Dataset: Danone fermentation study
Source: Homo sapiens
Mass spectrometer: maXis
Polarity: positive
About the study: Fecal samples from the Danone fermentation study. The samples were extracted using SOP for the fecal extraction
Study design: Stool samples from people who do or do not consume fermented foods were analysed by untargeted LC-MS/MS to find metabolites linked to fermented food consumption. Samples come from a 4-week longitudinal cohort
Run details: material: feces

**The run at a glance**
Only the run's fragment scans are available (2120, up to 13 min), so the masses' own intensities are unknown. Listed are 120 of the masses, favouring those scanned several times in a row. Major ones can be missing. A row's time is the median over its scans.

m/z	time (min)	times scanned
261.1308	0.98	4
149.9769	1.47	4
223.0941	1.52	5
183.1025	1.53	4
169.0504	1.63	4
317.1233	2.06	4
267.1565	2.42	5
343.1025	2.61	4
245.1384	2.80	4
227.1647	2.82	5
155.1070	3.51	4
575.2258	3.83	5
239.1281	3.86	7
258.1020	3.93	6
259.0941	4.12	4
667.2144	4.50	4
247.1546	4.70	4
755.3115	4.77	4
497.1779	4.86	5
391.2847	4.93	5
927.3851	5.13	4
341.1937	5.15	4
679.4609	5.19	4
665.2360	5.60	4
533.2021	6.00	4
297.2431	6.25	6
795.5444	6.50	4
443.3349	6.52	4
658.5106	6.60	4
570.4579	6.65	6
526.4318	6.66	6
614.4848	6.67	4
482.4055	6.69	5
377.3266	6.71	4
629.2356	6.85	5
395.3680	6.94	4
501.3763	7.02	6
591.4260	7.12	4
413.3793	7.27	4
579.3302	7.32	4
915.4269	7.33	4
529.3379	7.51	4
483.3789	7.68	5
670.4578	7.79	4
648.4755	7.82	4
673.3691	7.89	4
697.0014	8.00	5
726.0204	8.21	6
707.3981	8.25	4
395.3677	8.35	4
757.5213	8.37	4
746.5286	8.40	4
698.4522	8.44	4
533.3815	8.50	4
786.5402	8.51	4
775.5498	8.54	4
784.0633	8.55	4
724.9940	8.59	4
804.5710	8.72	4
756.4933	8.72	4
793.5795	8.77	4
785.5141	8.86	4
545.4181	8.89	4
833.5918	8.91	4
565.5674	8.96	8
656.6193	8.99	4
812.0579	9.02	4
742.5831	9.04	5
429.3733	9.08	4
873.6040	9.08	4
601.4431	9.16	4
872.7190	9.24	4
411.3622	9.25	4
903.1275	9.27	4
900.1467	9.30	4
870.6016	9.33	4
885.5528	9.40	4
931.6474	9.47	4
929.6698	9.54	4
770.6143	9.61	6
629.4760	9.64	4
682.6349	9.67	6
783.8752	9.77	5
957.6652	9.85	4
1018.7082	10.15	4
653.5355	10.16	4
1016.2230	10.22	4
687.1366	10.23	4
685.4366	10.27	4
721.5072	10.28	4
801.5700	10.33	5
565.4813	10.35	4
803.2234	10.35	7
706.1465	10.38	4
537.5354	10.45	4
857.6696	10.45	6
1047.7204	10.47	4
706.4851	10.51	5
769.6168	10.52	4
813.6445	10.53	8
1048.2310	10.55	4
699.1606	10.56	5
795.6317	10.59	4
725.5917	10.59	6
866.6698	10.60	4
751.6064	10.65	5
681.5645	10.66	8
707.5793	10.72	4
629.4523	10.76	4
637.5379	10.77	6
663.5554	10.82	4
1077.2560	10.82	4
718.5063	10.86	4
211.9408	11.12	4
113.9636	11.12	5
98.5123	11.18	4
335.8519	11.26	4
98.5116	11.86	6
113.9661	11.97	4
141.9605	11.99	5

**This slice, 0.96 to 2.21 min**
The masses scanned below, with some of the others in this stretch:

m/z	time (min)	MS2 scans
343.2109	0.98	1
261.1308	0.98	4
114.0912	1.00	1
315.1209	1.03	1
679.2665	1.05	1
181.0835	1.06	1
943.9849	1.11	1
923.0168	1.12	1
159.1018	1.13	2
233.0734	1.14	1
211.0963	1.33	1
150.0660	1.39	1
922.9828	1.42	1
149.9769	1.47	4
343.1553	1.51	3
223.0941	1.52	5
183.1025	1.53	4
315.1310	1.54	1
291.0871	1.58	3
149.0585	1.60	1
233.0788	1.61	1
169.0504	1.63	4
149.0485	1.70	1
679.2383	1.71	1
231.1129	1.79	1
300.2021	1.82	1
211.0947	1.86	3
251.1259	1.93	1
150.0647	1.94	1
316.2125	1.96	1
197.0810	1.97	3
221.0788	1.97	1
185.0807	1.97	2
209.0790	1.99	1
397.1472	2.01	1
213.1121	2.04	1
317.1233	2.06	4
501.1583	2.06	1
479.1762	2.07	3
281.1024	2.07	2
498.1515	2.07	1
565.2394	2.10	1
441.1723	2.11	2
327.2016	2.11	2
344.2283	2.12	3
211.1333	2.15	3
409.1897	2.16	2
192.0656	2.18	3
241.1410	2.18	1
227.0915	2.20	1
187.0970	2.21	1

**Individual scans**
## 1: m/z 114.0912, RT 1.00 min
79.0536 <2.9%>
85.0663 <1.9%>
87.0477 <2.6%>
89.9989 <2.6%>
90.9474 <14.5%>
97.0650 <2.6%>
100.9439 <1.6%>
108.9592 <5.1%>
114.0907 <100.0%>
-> The ion is C6H12NO+.

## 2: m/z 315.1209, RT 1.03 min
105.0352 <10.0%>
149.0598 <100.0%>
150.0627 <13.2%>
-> [M+H]+ of C18H18O5, probably Diethylene glycol dibenzoate, O=C(OCCOCCOC(=O)c1ccccc1)c1ccccc1. This scan alone may not settle the call.
Assigned peaks: 149.0598 C9H9O2+ (piece *CCOC(=O)c1ccccc1)
Possible structures for C18H18O5 [M+H]+ (probability): 0.82 Diethylene glycol dibenzoate, O=C(OCCOCCOC(=O)c1ccccc1)c1ccccc1; 0.18 none of these

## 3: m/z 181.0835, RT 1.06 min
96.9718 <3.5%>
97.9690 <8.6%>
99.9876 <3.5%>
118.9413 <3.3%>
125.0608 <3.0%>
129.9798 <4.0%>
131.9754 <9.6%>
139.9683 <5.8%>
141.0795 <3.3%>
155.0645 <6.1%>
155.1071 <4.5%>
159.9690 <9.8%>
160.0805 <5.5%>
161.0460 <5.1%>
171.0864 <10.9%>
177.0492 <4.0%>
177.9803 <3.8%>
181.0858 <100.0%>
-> Reads as inorganic or metal-containing ion. This scan alone may not settle the call.

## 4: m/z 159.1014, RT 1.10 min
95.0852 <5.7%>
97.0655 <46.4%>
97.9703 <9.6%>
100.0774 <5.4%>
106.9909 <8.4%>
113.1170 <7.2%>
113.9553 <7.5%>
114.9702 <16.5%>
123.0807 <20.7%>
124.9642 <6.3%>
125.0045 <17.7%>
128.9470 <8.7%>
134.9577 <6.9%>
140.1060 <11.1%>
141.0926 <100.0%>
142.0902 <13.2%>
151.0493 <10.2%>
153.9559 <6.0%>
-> The ion is C8H15O3+. This scan alone may not settle the call.

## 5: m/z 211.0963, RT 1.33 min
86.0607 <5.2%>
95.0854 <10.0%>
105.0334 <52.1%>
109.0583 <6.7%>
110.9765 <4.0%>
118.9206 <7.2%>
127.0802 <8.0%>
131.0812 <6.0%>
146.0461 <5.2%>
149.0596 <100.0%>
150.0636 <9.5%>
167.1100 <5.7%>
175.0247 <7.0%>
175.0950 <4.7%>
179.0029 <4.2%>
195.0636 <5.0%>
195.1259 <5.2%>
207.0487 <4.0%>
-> Tentatively 2-(2-Hydroxyethoxy)ethyl benzoate, O=C(OCCOCCO)c1ccccc1 (C11H14O4, [M+H]+). This scan alone may not settle the call.
Assigned peaks: 149.0596 C9H9O2+; 105.0334 C7H5O+; 95.0854 C7H11+
Possible structures for C11H14O4 [M+H]+ (probability): 0.52 2-(2-Hydroxyethoxy)ethyl benzoate, O=C(OCCOCCO)c1ccccc1; 0.48 none of these

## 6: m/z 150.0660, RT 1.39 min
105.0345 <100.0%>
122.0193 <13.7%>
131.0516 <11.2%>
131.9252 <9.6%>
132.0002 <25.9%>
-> The ion is C7H8N3O+. This scan alone may not settle the call.

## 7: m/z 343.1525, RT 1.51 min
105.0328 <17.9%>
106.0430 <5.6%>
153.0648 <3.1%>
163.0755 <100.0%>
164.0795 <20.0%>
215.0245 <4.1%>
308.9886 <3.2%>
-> [M+H]+ of C20H22O5; a weak lead is Di(propylene glycol) dibenzoate, CC(COCC(C)OC(=O)c1ccccc1)OC(=O)c1ccccc1 or something close to it. This scan alone may not settle the call.
Assigned peaks: 163.0755 C10H11O2+; 105.0328 C7H5O+
Possible structures for C20H22O5 [M+H]+ (probability): 0.36 Di(propylene glycol) dibenzoate, CC(COCC(C)OC(=O)c1ccccc1)OC(=O)c1ccccc1; 0.06 2-(2-benzoyloxypropoxy)propyl benzoate, CC(COC(=O)c1ccccc1)OCC(C)OC(=O)c1ccccc1; 0.05 3-(3-benzoyloxypropoxy)propyl benzoate, O=C(OCCCOCCCOC(=O)c1ccccc1)c1ccccc1; 0.53 none of these

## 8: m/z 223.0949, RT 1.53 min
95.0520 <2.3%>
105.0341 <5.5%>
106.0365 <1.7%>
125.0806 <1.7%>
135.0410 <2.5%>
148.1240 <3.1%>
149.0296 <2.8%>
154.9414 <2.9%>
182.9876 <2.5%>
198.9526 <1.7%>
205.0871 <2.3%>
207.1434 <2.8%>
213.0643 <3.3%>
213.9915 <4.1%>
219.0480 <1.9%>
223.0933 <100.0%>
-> Ion formula probably C10H16NaO4+. This scan alone may not settle the call.

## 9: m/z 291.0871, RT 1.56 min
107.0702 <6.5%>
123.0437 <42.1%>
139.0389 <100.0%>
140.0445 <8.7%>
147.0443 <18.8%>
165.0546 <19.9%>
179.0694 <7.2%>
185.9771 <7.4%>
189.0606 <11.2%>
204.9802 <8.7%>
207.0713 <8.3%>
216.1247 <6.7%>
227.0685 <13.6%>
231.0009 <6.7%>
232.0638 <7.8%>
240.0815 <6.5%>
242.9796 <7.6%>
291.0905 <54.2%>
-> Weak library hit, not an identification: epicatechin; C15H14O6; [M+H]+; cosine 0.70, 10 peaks. Formula: undetermined. By mass alone: 107.0702 C4H11O3+.

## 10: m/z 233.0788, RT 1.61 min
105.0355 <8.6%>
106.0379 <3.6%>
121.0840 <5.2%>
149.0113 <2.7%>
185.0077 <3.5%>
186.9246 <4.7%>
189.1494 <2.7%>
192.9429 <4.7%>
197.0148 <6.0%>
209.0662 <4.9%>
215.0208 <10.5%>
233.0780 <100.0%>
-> The ion is C11H14NaO4+. Another ion of the same compound would help confirm this.

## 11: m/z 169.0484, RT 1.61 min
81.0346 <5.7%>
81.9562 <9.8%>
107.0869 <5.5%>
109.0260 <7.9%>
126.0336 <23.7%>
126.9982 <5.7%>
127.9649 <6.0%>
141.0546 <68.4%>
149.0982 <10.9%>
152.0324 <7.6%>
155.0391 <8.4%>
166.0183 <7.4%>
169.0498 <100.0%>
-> The ion is C8H9O4+. This scan alone may not settle the call.

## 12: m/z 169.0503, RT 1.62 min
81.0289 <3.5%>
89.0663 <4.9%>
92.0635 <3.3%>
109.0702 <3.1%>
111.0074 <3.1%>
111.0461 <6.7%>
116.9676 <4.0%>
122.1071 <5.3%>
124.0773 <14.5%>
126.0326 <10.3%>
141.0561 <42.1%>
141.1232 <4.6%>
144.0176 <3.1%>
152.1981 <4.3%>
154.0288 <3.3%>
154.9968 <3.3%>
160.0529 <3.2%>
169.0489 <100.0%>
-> The ion is C8H9O4+. This scan alone may not settle the call.

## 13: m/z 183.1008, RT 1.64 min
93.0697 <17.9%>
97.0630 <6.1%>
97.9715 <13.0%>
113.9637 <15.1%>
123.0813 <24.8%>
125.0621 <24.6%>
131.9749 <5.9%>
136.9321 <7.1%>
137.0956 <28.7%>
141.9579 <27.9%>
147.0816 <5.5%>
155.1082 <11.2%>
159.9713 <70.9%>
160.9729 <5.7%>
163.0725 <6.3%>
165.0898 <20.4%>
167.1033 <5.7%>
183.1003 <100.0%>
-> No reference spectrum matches. Formula: undetermined. Losses from the precursor: H2O to 165.0898, CH2O2 to 137.0956. By mass alone: 123.0813 C8H11O+, 93.0697 C7H9+.

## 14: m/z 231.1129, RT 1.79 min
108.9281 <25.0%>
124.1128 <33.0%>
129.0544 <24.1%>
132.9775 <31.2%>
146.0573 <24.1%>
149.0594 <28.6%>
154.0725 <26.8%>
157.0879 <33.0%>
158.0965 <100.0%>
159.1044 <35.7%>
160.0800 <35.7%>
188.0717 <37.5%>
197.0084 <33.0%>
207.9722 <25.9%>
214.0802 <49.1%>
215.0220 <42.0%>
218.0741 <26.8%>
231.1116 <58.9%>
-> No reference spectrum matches. Formula: undetermined. By mass alone: 158.0965 C11H12N+, 124.1128 C8H14N+.

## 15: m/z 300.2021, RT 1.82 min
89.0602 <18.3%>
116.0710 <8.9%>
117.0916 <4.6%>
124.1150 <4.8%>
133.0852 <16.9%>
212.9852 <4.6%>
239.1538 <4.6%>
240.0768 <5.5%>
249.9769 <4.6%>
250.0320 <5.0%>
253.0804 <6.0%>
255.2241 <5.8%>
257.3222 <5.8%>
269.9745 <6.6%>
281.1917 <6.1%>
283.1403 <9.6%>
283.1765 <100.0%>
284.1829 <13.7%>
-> Tentatively Hexaethylene glycol, OCCOCCOCCOCCOCCOCCO (C12H26O7, [M+NH4]+). This scan alone may not settle the call.
Assigned peaks: 283.1765 C12H27O7+; 117.0916 C6H13O2+; 89.0602 C4H9O2+
Possible structures for C12H26O7 [M+NH4]+ (probability): 0.54 Hexaethylene glycol, OCCOCCOCCOCCOCCOCCO; 0.46 none of these

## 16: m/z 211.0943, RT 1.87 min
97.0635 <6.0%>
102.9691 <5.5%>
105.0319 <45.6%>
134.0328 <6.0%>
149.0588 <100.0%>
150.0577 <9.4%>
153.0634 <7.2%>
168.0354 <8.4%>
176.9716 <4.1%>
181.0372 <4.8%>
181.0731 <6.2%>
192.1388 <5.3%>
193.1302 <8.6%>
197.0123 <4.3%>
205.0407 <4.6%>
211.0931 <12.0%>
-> Ion formula probably C9H16NaO4+. This scan alone may not settle the call.

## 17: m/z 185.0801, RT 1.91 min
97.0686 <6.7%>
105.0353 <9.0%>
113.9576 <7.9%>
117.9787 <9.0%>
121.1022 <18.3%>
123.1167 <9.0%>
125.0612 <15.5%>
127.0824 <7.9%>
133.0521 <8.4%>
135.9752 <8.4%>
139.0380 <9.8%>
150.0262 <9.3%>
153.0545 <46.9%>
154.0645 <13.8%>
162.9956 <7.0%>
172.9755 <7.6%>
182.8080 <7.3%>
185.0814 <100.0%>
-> Ion formula probably C9H13O4+.

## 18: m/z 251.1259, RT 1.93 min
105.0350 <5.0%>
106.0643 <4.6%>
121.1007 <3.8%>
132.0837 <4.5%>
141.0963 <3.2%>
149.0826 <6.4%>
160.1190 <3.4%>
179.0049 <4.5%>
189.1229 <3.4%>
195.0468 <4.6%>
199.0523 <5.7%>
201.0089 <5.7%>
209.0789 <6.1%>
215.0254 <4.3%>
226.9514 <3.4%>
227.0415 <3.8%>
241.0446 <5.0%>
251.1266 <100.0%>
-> Ion formula probably C12H20NaO4+. This scan alone may not settle the call.

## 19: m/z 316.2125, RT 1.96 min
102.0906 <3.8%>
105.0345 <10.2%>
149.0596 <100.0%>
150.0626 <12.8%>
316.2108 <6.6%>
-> Ion formula probably C16H30NO5+. This scan alone may not settle the call.
Assigned peaks: 316.2108 C16H30NO5+ (precursor); 149.0596 C9H9O2+; 105.0345 C7H5O+

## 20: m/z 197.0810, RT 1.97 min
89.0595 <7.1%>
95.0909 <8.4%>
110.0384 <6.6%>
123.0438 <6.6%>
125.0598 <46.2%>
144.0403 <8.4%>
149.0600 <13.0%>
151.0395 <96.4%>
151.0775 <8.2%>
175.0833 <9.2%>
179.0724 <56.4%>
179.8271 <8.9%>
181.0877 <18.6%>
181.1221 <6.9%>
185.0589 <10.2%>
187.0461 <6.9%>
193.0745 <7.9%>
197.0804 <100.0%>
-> Likely formula C10H12O4 ([M+H]+, ion C10H13O4+). This scan alone may not settle the call.
Assigned peaks: 197.0804 C10H13O4+ (precursor); 151.0395 C8H7O3+; 149.0600 C9H9O2+; 125.0598 C7H9O2+; 123.0438 C7H7O2+; 89.0595 C4H9O2+
Possible structures for C10H12O4 [M+H]+ (probability): 0.11 beta-Hydroxypropiovanillone, COc1cc(C(=O)CCO)ccc1O; 0.89 none of these

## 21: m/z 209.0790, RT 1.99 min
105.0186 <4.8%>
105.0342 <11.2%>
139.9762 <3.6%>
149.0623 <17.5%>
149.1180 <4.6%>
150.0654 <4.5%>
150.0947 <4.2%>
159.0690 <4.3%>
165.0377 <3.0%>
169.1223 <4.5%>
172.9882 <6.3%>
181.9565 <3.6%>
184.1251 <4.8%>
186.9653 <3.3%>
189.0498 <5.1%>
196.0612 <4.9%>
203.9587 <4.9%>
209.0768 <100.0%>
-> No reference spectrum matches. Formula: undetermined. By mass alone: 105.0186 C3H5O4+.

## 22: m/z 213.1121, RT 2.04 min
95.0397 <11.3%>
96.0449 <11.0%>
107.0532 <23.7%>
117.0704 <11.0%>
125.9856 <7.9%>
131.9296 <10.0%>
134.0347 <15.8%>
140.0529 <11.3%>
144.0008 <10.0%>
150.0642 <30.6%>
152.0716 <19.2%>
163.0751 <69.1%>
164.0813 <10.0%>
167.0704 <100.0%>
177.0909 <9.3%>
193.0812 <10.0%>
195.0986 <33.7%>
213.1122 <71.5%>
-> Likely formula C11H16O4 ([M+H]+, ion C11H17O4+).
Assigned peaks: 213.1122 C11H17O4+ (precursor); 177.0909 C11H13O2+; 167.0704 C9H11O3+; 163.0751 C10H11O2+; 117.0704 C9H9+
Possible structures for C11H16O4 [M+H]+ (probability): 0.21 4-(3-hydroxypropyl)-2,6-dimethoxyphenol, COc1cc(CCCO)cc(OC)c1O; 0.05 2-(2-hydroxypropyl)-4,5-dimethoxyphenol, COc1cc(O)c(CC(C)O)cc1OC; 0.04 2-(3-hydroxypropyl)-3,5-dimethoxyphenol, COc1cc(O)c(CCCO)c(OC)c1; 0.70 none of these

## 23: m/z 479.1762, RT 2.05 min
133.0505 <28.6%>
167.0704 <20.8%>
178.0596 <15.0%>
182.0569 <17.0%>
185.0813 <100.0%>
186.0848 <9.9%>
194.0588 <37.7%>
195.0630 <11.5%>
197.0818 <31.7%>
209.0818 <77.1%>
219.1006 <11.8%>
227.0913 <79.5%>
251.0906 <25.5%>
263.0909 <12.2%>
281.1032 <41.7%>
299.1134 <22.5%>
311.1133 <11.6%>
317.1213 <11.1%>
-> C20H30O13, [M+H]+: Kelampayoside A or an isomer (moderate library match). COc1cc(OC2OC(COC3OCC(O)(CO)C3O)C(O)C(O)C2O)cc(OC)c1OC Ambiguous: 2-[(3,4,5-trihydroxyoxan-2-yl)oxymethyl]-6-(3,4,5-trimethoxyphenoxy)oxane-3,4,5-triol (COc1cc(OC2OC(COC3OCC(O)C(O)C3O)C(O)C(O)C2O)cc(OC)c1OC) fits too.
Assigned peaks: 311.1133 C15H19O7+; 299.1134 C14H19O7+; 281.1032 C14H17O6+; 263.0909 C14H15O5+; 251.0906 C13H15O5+; 227.0913 C11H15O5+; 209.0818 C11H13O4+; 197.0818 C10H13O4+; 194.0588 C10H10O4+•; 185.0813 C9H13O4+; 182.0569 C9H10O4+•; 167.0704 C9H11O3+; 133.0505 C5H9O4+

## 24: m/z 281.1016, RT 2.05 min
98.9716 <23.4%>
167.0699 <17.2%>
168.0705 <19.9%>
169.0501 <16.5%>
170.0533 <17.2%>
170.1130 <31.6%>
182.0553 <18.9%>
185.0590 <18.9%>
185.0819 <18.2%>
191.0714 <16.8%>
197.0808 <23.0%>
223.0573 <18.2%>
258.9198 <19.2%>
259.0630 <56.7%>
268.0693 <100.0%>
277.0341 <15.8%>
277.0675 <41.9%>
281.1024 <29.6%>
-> Ion formula probably C14H17O6+. This scan alone may not settle the call. Much of the strong signal is not assigned to this ion.

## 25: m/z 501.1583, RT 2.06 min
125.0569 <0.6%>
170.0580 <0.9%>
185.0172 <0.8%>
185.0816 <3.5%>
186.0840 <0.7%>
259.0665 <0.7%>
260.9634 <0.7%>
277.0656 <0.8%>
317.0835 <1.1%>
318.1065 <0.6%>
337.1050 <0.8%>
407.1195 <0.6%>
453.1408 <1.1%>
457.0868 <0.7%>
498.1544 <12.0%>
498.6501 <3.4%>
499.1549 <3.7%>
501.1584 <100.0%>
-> Elutes with scan 23, and the two masses fit one molecule, C20H30O13, as [M+H]+ there and [M+Na]+ here. The ion is then C20H30NaO13+.

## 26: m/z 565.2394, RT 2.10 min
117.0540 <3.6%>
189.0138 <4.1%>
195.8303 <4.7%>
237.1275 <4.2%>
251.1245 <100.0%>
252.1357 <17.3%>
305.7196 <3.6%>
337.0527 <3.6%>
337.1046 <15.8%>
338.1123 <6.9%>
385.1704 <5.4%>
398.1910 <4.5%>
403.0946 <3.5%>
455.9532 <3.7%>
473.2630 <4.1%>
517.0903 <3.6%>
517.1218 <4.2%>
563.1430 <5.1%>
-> Ion formula probably C30H38NaO9+. This scan alone may not settle the call.
Assigned peaks: 337.1046 C18H18NaO5+; 252.1357 C14H20O4+•; 251.1245 C12H20NaO4+; 237.1275 C17H17O+
Possible structures for C30H38O9 [M+Na]+ (probability): 0.16 7-Deacetoxy-7-Oxokhivorin, CC(=O)OC1CC(OC(C)=O)C2(C)C(CC(=O)C3(C)C2CCC2(C)C(c4ccoc4)OC(=O)C4OC423)C1(C)C; 0.84 none of these

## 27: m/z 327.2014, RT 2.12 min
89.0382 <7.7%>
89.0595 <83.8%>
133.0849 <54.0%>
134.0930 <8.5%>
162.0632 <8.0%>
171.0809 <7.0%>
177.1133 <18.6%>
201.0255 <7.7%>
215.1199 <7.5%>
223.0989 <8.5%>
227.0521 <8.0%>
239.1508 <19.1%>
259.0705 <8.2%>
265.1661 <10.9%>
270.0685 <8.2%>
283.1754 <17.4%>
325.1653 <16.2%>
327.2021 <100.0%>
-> [M+H]+ of C14H30O8: heptaethylene glycol, OCCOCCOCCOCCOCCOCCOCCO.
Assigned peaks: 327.2021 C14H31O8+ (precursor); 283.1754 C12H27O7+; 265.1661 C12H25O6+ (piece *CCOCCOCCOCCOCCOCCO); 177.1133 C8H17O4+ (piece *CCOCCOCCOCCO); 171.0809 C12H11O+; 89.0595 C4H9O2+ (piece *CCOCCO); 89.0382 C7H5+
Possible structures for C14H30O8 [M+H]+ (probability): 1.00 heptaethylene glycol, OCCOCCOCCOCCOCCOCCOCCO; 0.00 none of these

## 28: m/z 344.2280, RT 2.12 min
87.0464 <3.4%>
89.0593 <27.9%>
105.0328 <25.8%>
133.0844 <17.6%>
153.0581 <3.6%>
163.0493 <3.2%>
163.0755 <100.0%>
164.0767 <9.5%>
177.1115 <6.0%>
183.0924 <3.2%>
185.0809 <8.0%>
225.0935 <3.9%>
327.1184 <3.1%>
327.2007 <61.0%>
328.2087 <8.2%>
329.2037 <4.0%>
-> Elutes with scan 27, and the two masses fit one molecule, C14H30O8, as [M+H]+ there and [M+NH4]+ here. [M+NH4]+ of C14H30O8, probably heptaethylene glycol, OCCOCCOCCOCCOCCOCCOCCO.
Assigned peaks: 327.2007 C14H31O8+; 185.0809 C9H13O4+; 177.1115 C8H17O4+ (piece *CCOCCOCCOCCO); 163.0755 C10H11O2+; 105.0328 C7H5O+; 89.0593 C4H9O2+ (piece *CCOCCO)
Possible structures for C14H30O8 [M+NH4]+ (probability): 0.85 heptaethylene glycol, OCCOCCOCCOCCOCCOCCOCCO; 0.15 none of these

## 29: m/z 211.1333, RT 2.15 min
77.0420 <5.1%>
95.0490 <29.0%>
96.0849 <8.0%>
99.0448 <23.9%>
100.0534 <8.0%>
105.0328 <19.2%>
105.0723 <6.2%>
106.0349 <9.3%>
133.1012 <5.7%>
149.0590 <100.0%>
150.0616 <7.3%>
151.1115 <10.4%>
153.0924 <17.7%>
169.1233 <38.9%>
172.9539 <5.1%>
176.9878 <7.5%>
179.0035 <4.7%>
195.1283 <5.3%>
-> Likely formula C12H18O3 ([M+H]+, ion C12H19O3+). This scan alone may not settle the call.
Assigned peaks: 169.1233 C10H17O2+; 151.1115 C10H15O+; 133.1012 C10H13+; 105.0328 C7H5O+; 99.0448 C5H7O2+; 95.0490 C6H7O+

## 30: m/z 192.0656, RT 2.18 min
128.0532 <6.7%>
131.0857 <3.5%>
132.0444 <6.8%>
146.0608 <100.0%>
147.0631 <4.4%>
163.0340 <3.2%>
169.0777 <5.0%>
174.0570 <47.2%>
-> [M+H]+ of C10H9NO3, probably (2-oxo-2,3-dihydro-1H-indol-3-yl)acetic acid, O=C(O)CC1C(O)=Nc2ccccc21. This scan alone may not settle the call.
Assigned peaks: 146.0608 C9H8NO+; 132.0444 C8H6NO+ (piece *C1C(O)=Nc2ccccc21)
Possible structures for C10H9NO3 [M+H]+ (probability): 0.73 (2-oxo-2,3-dihydro-1H-indol-3-yl)acetic acid, O=C(O)CC1C(O)=Nc2ccccc21; 0.03 4-hydroxy-1,2-dihydroquinoline-2-carboxylic acid, O=C(O)C1C=C(O)c2ccccc2N1; 0.24 none of these

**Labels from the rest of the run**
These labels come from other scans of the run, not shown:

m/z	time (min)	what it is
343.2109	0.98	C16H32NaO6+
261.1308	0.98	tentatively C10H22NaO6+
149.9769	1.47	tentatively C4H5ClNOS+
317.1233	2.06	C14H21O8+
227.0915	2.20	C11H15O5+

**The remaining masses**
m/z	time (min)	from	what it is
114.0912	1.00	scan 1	probably C6H12NO+
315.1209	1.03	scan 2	likely Diethylene glycol dibenzoate, C18H18O5 [M+H]+, usually a lab contaminant
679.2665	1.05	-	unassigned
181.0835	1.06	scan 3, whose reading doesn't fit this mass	unassigned
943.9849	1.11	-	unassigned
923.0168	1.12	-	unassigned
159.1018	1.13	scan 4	probably C8H15O3+
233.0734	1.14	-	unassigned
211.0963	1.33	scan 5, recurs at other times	tentatively 2-(2-Hydroxyethoxy)ethyl benzoate, C11H14O4 [M+H]+, usually a lab contaminant (perhaps background, or a peak's tail)
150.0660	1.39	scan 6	probably C7H8N3O+
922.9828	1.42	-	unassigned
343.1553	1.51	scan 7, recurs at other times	tentatively Di(propylene glycol) dibenzoate or an isomer, C20H22O5 [M+H]+, usually a lab contaminant (perhaps background, or a peak's tail)
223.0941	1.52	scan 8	tentatively C10H16NaO4+
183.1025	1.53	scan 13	unassigned
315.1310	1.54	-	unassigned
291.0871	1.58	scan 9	unassigned
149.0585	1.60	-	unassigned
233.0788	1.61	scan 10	probably C11H14NaO4+
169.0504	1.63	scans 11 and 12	probably C8H9O4+
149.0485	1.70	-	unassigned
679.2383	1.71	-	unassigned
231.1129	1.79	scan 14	unassigned
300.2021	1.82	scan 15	tentatively Hexaethylene glycol, C12H26O7 [M+NH4]+, usually a lab contaminant
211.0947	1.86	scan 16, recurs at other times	tentatively C9H16NaO4+ (perhaps background, or a peak's tail)
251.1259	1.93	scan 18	tentatively C12H20NaO4+
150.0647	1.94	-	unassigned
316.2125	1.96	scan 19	tentatively C16H30NO5+
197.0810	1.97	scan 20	probably C10H12O4 [M+H]+
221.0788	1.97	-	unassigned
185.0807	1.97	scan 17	tentatively C9H13O4+
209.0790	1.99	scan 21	unassigned
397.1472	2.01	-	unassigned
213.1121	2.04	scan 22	probably C11H16O4 [M+H]+
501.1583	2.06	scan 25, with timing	probably [M+Na]+ of the molecule that gives 479.1762 (tentatively Kelampayoside A or an isomer)
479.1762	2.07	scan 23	tentatively Kelampayoside A or an isomer, C20H30O13 [M+H]+
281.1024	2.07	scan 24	tentatively C14H17O6+ (the spectrum may be mixed)
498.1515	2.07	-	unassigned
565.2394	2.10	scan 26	tentatively C30H38NaO9+
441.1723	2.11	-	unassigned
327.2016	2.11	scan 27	heptaethylene glycol, C14H30O8 [M+H]+, usually a lab contaminant
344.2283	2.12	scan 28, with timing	probably [M+NH4]+ of the molecule that gives 327.2016 (heptaethylene glycol), usually a lab contaminant
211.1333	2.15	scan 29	probably C12H18O3 [M+H]+
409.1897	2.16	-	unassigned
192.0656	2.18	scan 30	likely (2-oxo-2,3-dihydro-1H-indol-3-yl)acetic acid, C10H9NO3 [M+H]+
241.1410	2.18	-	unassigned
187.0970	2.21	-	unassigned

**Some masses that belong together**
- At 2.07 min, 2 masses probably come from one molecule, tentatively Kelampayoside A or an isomer (C20H30O13): 479.1762 [M+H]+ and 501.1583 [M+Na]+.
- At 2.11 min, 2 masses probably come from one molecule, heptaethylene glycol (C14H30O8), usually a lab contaminant: 327.2016 [M+H]+ and 344.2283 [M+NH4]+.